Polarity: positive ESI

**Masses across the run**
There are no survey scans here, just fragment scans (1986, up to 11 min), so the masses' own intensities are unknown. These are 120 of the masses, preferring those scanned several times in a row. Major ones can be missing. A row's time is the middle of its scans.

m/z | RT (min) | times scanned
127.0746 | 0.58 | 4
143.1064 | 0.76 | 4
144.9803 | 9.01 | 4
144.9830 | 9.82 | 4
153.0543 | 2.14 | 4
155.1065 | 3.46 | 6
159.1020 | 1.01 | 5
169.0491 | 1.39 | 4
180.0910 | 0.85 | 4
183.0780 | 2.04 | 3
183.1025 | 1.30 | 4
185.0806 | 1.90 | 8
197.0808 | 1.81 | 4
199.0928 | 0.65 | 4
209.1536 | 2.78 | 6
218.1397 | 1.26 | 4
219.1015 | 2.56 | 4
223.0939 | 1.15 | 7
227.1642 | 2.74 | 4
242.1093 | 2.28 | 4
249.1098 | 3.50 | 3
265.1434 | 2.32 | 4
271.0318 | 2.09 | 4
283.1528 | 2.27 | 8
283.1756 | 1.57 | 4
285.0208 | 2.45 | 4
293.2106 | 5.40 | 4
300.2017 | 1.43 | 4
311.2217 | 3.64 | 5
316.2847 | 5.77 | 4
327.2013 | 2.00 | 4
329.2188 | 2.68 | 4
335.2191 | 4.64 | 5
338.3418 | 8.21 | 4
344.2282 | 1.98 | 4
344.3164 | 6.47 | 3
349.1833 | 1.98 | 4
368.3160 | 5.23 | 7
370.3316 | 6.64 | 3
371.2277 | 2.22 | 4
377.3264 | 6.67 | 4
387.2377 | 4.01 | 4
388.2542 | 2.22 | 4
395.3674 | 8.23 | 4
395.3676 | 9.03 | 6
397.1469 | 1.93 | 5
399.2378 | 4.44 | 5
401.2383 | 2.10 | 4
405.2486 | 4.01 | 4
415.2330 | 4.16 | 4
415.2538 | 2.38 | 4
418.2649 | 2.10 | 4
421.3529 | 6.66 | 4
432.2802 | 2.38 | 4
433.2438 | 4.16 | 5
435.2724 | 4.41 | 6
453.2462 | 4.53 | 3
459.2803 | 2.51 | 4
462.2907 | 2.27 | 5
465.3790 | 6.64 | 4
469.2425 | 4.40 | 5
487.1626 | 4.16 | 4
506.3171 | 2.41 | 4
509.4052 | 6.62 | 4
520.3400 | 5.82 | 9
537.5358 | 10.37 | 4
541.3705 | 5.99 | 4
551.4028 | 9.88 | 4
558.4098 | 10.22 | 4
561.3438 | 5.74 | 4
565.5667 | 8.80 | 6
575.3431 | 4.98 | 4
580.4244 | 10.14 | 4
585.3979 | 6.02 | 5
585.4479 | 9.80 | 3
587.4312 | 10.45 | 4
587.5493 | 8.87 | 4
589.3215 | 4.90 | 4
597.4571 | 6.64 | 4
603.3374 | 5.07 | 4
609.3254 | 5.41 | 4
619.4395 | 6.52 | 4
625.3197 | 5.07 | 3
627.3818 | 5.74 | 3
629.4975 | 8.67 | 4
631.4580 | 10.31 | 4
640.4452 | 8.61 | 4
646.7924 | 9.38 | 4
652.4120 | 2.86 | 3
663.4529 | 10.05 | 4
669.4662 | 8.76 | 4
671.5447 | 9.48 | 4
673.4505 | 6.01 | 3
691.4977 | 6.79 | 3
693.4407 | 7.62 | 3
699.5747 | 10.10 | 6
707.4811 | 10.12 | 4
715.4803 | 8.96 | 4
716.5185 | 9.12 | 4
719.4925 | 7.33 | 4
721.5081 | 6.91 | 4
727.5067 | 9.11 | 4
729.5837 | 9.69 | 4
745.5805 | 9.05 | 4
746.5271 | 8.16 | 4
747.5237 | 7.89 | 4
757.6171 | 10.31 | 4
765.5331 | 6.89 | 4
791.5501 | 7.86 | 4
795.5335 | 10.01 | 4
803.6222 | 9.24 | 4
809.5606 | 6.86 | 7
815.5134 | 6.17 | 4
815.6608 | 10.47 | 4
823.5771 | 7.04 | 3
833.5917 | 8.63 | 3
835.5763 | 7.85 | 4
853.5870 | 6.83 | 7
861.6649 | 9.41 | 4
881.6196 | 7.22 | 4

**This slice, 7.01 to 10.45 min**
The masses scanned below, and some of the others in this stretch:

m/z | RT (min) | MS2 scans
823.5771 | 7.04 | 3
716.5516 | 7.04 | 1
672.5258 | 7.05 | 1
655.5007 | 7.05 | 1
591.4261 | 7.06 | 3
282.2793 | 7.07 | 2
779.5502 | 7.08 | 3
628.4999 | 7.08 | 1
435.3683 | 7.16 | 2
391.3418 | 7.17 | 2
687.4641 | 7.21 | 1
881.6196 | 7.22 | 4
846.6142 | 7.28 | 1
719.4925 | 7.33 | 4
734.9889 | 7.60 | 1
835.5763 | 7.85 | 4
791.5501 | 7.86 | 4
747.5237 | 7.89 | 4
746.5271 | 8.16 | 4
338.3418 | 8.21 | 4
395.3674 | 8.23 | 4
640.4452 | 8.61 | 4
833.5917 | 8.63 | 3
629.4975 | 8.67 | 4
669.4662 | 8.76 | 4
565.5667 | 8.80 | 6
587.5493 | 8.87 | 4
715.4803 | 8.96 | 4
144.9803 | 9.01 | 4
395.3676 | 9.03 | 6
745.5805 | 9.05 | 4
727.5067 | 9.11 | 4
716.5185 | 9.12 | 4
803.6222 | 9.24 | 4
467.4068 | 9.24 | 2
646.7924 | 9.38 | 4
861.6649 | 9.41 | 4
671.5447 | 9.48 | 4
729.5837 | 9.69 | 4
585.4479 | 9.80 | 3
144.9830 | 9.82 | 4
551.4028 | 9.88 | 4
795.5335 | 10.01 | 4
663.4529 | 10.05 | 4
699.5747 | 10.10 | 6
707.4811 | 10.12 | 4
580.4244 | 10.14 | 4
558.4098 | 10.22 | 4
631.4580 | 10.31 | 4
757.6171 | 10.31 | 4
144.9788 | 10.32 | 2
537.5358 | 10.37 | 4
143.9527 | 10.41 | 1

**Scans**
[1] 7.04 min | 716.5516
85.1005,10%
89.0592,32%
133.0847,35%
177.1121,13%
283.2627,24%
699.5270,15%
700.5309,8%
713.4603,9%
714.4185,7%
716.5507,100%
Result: C36H78NO12+; most likely C36H74O12 as [M+NH4]+. No structure assigned.

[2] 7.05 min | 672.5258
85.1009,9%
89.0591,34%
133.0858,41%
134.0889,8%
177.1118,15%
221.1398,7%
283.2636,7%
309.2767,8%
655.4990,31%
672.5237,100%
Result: C34H74NO11+; most likely C34H70O11 as [M+NH4]+. No structure assigned. Likely class: Organooxygen compounds.
Peak formulas, by exact mass:
85.1009 C6H13+
89.0591 C4H9O2+
133.0858 C6H13O3+
177.1118 C8H17O4+
221.1398 C13H19NO2+•
309.2767 C20H37O2+
672.5237 C34H74NO11+ precursor
Structure candidates for C34H70O11 [M+NH4]+, most likely first:
CCCCCCCCCCCCCCOCCOCCOCCOCCOCCOCCOCCOCCOCCOCCO, p=0.20
something else, p=0.80

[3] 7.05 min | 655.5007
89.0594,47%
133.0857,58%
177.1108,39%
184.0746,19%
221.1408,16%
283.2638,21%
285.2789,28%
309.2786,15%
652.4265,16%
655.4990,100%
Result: Appears at about the same time as scan 2, and together they fit one molecule, C34H70O11, as [M+NH4]+ there and [M+H]+ here. Without that clue: Low-mass fragments fit 133.0857 C6H13O3+, 89.0594 C4H9O2+. Often a marker: 133.0857 (polyethylene glycol unit), 89.0594 (polyethylene glycol unit); isomers are possible. Formula: undetermined. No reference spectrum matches.

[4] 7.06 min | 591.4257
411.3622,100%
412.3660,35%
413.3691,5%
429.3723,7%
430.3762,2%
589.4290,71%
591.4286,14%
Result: C35H59O7+; most likely C35H58O7 as [M+H]+. No structure assigned.

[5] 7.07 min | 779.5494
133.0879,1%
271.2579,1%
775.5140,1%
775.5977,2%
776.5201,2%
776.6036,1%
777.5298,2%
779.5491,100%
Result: Tentative composition C39H80NaO13+. Another ion of the same compound would help confirm this.

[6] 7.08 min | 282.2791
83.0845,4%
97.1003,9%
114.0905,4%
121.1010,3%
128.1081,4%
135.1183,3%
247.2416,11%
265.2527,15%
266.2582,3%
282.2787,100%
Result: Composition C18H36NO+; not identified further.
Peak formulas, by exact mass:
83.0845 C6H11+
97.1003 C7H13+
114.0905 C6H12NO+
121.1010 C9H13+
247.2416 C18H31+ (H2O + NH3 lost)
282.2787 C18H36NO+ precursor

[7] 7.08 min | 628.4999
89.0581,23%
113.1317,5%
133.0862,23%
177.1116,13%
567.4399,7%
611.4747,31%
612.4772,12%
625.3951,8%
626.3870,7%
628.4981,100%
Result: Composition C32H70NO10+; not identified further. A better scan would help confirm this.

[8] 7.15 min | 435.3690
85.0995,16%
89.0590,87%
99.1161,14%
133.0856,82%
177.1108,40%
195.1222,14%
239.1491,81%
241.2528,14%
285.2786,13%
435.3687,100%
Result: C24H51O6+; most likely C24H50O6 as [M+H]+. No structure assigned. Likely class: Organooxygen compounds.
Peak formulas, by exact mass:
99.1161 C7H15+
195.1222 C8H19O5+
285.2786 C18H37O2+
435.3687 C24H51O6+ precursor
Structure candidates for C24H50O6 [M+H]+, most likely first:
CCCCCCCCCCCCCCOCCOCCOCCOCCOCCO, p=0.47
something else, p=0.53

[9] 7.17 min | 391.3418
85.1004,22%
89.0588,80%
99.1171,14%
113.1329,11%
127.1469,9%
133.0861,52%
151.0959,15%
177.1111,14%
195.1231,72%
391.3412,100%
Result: C22H47O5+; most likely C22H46O5 as [M+H]+. No structure assigned. Likely class: Organooxygen compounds.
Peak formulas, by exact mass:
85.1004 C6H13+
99.1171 C7H15+
113.1329 C8H17+
127.1469 C9H19+
151.0959 C6H15O4+
391.3412 C22H47O5+ precursor
Structure candidates for C22H46O5 [M+H]+, most likely first:
2-[2-[2-(2-tetradecoxyethoxy)ethoxy]ethoxy]ethanol, CCCCCCCCCCCCCCOCCOCCOCCOCCO, p=0.48
something else, p=0.52

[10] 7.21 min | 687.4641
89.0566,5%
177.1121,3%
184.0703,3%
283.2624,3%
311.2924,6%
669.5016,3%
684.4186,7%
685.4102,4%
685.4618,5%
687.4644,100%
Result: Formula: undetermined. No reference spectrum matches.

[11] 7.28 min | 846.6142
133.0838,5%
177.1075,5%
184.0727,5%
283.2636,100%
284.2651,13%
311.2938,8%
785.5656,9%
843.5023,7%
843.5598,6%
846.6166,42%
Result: Tentative composition C42H88NO15+. A better scan would help confirm this.

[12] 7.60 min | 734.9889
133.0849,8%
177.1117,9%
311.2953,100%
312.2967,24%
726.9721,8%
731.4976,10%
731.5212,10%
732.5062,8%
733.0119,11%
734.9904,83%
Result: Low-mass fragments fit 133.0849 C6H13O3+. Formula: undetermined. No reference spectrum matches.

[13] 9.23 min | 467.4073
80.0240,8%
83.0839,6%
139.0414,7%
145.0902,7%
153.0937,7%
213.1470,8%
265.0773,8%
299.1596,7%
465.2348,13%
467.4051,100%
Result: Tentative composition C27H56NaO4+. Another ion of the same compound would help confirm this.

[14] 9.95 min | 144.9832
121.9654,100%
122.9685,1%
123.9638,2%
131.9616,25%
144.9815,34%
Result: Tentative composition C5H2N2NaS+. A better scan would help confirm this. Some main peaks are unassigned, so the spectrum may be mixed.

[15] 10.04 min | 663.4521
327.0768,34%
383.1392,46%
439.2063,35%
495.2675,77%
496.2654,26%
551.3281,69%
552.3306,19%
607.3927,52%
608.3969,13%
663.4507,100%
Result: Tentative composition C42H64O4P+.

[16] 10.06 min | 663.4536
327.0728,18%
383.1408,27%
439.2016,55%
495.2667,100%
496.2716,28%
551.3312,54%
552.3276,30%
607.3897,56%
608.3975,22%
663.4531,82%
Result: Tris(2,4-di-tert-butylphenyl)phosphate, C42H63O4P, [M+H]+, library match (level 2). SMILES CC(C)(C)c1ccc(OP(=O)(Oc2ccc(C(C)(C)C)cc2C(C)(C)C)Oc2ccc(C(C)(C)C)cc2C(C)(C)C)c(C(C)(C)C)c1. Compound class: Organic acids and derivatives > Organic phosphoric acids and derivatives.
Peak formulas, by exact mass:
439.2016 C26H32O4P+
607.3897 C38H56O4P+ (C4H8 lost)
608.3975 C38H57O4P+•
663.4531 C42H64O4P+ precursor

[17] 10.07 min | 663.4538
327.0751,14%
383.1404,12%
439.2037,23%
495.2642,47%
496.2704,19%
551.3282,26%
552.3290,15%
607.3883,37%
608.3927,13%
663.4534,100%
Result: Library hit: Tris(2,4-di-tert-butylphenyl)phosphate; C42H63O4P; [M+H]+; CC(C)(C)c1ccc(OP(=O)(Oc2ccc(C(C)(C)C)cc2C(C)(C)C)Oc2ccc(C(C)(C)C)cc2C(C)(C)C)c(C(C)(C)C)c1. (Organic acids and derivatives > Organic phosphoric acids and derivatives).
Peak formulas, by exact mass:
495.2642 C30H40O4P+
607.3883 C38H56O4P+ (C4H8 lost)
663.4534 C42H64O4P+ precursor

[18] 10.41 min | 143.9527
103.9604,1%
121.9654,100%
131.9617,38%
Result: Likely inorganic or metal-containing ion. A better scan would help confirm this.

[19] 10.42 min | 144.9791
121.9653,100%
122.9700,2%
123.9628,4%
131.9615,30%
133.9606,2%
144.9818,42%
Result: Likely inorganic or metal-containing ion. A better scan would help confirm this.

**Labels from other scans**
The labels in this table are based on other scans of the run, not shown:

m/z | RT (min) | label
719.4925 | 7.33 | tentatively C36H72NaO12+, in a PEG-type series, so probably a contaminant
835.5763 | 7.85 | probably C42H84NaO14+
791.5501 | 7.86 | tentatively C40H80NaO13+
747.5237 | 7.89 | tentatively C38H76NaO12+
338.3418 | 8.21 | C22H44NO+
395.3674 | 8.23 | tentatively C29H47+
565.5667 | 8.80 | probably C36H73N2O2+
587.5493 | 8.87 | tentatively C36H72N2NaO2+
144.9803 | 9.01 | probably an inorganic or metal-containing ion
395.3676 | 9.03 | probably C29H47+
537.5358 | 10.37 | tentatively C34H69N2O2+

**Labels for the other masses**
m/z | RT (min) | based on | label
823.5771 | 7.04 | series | probably an ethoxylated polymer, one of a series 44.026 Da apart in neutral mass
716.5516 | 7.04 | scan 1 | probably C36H74O12 [M+NH4]+, in a PEG-type series, so probably a contaminant
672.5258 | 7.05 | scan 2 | probably C34H70O11 [M+NH4]+, in a PEG-type series, so probably a contaminant
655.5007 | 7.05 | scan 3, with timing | probably [M+H]+ of the molecule that gives 672.5258 (C34H70O11), in a PEG-type series, so probably a contaminant
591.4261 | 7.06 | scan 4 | probably C35H58O7 [M+H]+
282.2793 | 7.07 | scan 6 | C18H36NO+
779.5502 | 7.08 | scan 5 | tentatively C39H80NaO13+, in a PEG-type series, so probably a contaminant
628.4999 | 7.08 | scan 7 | probably C32H70NO10+, in a PEG-type series, so probably a contaminant
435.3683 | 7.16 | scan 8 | probably C24H50O6 [M+H]+, in a PEG-type series, so probably a contaminant
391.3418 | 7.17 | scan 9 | probably C22H46O5 [M+H]+, in a PEG-type series, so probably a contaminant
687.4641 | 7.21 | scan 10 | unassigned
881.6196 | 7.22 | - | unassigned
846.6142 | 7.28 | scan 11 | tentatively C42H88NO15+
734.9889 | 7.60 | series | probably an ethoxylated polymer, one of a series 44.026 Da apart in neutral mass
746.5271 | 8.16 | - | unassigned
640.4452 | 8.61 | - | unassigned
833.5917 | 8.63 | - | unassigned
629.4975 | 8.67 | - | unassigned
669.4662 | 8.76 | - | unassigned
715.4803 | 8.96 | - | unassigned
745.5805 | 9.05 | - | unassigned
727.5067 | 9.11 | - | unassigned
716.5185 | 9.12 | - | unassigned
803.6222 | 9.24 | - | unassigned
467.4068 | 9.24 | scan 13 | tentatively C27H56NaO4+
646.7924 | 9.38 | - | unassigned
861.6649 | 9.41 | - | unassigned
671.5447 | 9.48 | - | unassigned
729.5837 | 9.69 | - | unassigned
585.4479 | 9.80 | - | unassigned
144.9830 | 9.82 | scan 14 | tentatively C5H2N2NaS+ (the spectrum may be mixed)
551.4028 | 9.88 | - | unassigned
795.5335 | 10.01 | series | probably an ethoxylated polymer, one of a series 44.026 Da apart in neutral mass
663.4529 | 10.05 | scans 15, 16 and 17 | putatively Tris(2,4-di-tert-butylphenyl)phosphate, C42H63O4P [M+H]+, usually a lab contaminant
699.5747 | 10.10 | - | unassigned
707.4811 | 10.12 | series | probably an ethoxylated polymer, one of a series 44.026 Da apart in neutral mass
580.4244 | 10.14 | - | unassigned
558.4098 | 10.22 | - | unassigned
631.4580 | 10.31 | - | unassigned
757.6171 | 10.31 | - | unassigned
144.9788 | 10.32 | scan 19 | probably an inorganic or metal-containing ion
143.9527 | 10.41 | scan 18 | probably an inorganic or metal-containing ion

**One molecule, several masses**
- At 7.05 min, 2 masses probably come from one molecule, C34H70O11, in a PEG-type series, so probably a contaminant: 672.5258 [M+NH4]+ and 655.5007 [M+H]+.